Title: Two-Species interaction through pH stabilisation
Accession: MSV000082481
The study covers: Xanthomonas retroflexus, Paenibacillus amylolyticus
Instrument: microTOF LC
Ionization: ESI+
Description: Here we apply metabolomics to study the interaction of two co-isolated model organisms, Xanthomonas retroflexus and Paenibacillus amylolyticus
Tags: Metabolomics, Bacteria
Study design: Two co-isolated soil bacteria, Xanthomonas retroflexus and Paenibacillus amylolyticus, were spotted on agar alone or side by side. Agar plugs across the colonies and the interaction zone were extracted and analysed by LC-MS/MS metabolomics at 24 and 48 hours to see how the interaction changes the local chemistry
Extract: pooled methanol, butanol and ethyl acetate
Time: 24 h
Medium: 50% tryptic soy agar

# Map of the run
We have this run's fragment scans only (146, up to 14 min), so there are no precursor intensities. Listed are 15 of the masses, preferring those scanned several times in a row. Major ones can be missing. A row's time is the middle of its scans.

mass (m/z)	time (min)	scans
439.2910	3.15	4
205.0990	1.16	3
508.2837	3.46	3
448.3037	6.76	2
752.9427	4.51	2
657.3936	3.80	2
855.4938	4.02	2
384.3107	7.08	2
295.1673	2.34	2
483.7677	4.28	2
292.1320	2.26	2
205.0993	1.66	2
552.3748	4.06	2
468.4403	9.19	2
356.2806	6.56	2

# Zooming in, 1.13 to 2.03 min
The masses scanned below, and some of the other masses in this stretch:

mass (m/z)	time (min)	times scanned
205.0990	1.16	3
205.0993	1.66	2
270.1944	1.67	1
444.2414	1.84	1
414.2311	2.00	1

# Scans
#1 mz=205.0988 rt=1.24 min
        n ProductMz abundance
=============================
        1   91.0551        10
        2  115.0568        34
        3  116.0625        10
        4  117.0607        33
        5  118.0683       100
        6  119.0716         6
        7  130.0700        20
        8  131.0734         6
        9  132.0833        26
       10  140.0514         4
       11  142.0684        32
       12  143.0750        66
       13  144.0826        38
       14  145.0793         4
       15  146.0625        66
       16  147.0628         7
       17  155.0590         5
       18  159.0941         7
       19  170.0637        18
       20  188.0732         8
Ion formula probably C11H13N2O2+. A better scan would help confirm this.

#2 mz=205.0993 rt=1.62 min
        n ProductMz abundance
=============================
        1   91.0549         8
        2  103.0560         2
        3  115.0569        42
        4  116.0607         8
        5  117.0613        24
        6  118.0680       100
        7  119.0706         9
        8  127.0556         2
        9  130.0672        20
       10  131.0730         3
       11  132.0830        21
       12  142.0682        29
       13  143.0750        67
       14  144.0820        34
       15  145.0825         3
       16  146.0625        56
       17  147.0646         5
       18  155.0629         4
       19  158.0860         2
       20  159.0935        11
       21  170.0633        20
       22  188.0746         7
C11H13N2O2+; most likely C11H12N2O2 as [M+H]+. No structure assigned.

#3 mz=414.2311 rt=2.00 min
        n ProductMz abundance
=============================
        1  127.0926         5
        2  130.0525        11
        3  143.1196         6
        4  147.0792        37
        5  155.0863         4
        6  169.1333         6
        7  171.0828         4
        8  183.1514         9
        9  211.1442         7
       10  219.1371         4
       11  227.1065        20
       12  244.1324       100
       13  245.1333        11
C18H32N5O6+; most likely C18H31N5O6 as [M+H]+. No structure assigned. A better scan would help confirm this.
Structure candidates for C18H31N5O6 [M+H]+, most likely first:
- CCC(C)C(NC(=O)CN)C(=O)N1CCCC1C(=O)NC(CCC(N)=O)C(=O)O (in silico) 8%
- CC(C)CC(NC(=O)CN)C(=O)N1CCCC1C(=O)NC(CCC(N)=O)C(=O)O (in silico) 4%
- none of these 88%

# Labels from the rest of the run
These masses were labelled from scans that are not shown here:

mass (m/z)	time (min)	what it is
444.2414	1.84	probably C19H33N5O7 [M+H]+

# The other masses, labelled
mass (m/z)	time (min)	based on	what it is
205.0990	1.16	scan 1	tentatively C11H13N2O2+
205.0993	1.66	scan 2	probably C11H12N2O2 [M+H]+
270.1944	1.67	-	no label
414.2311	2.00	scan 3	probably C18H31N5O6 [M+H]+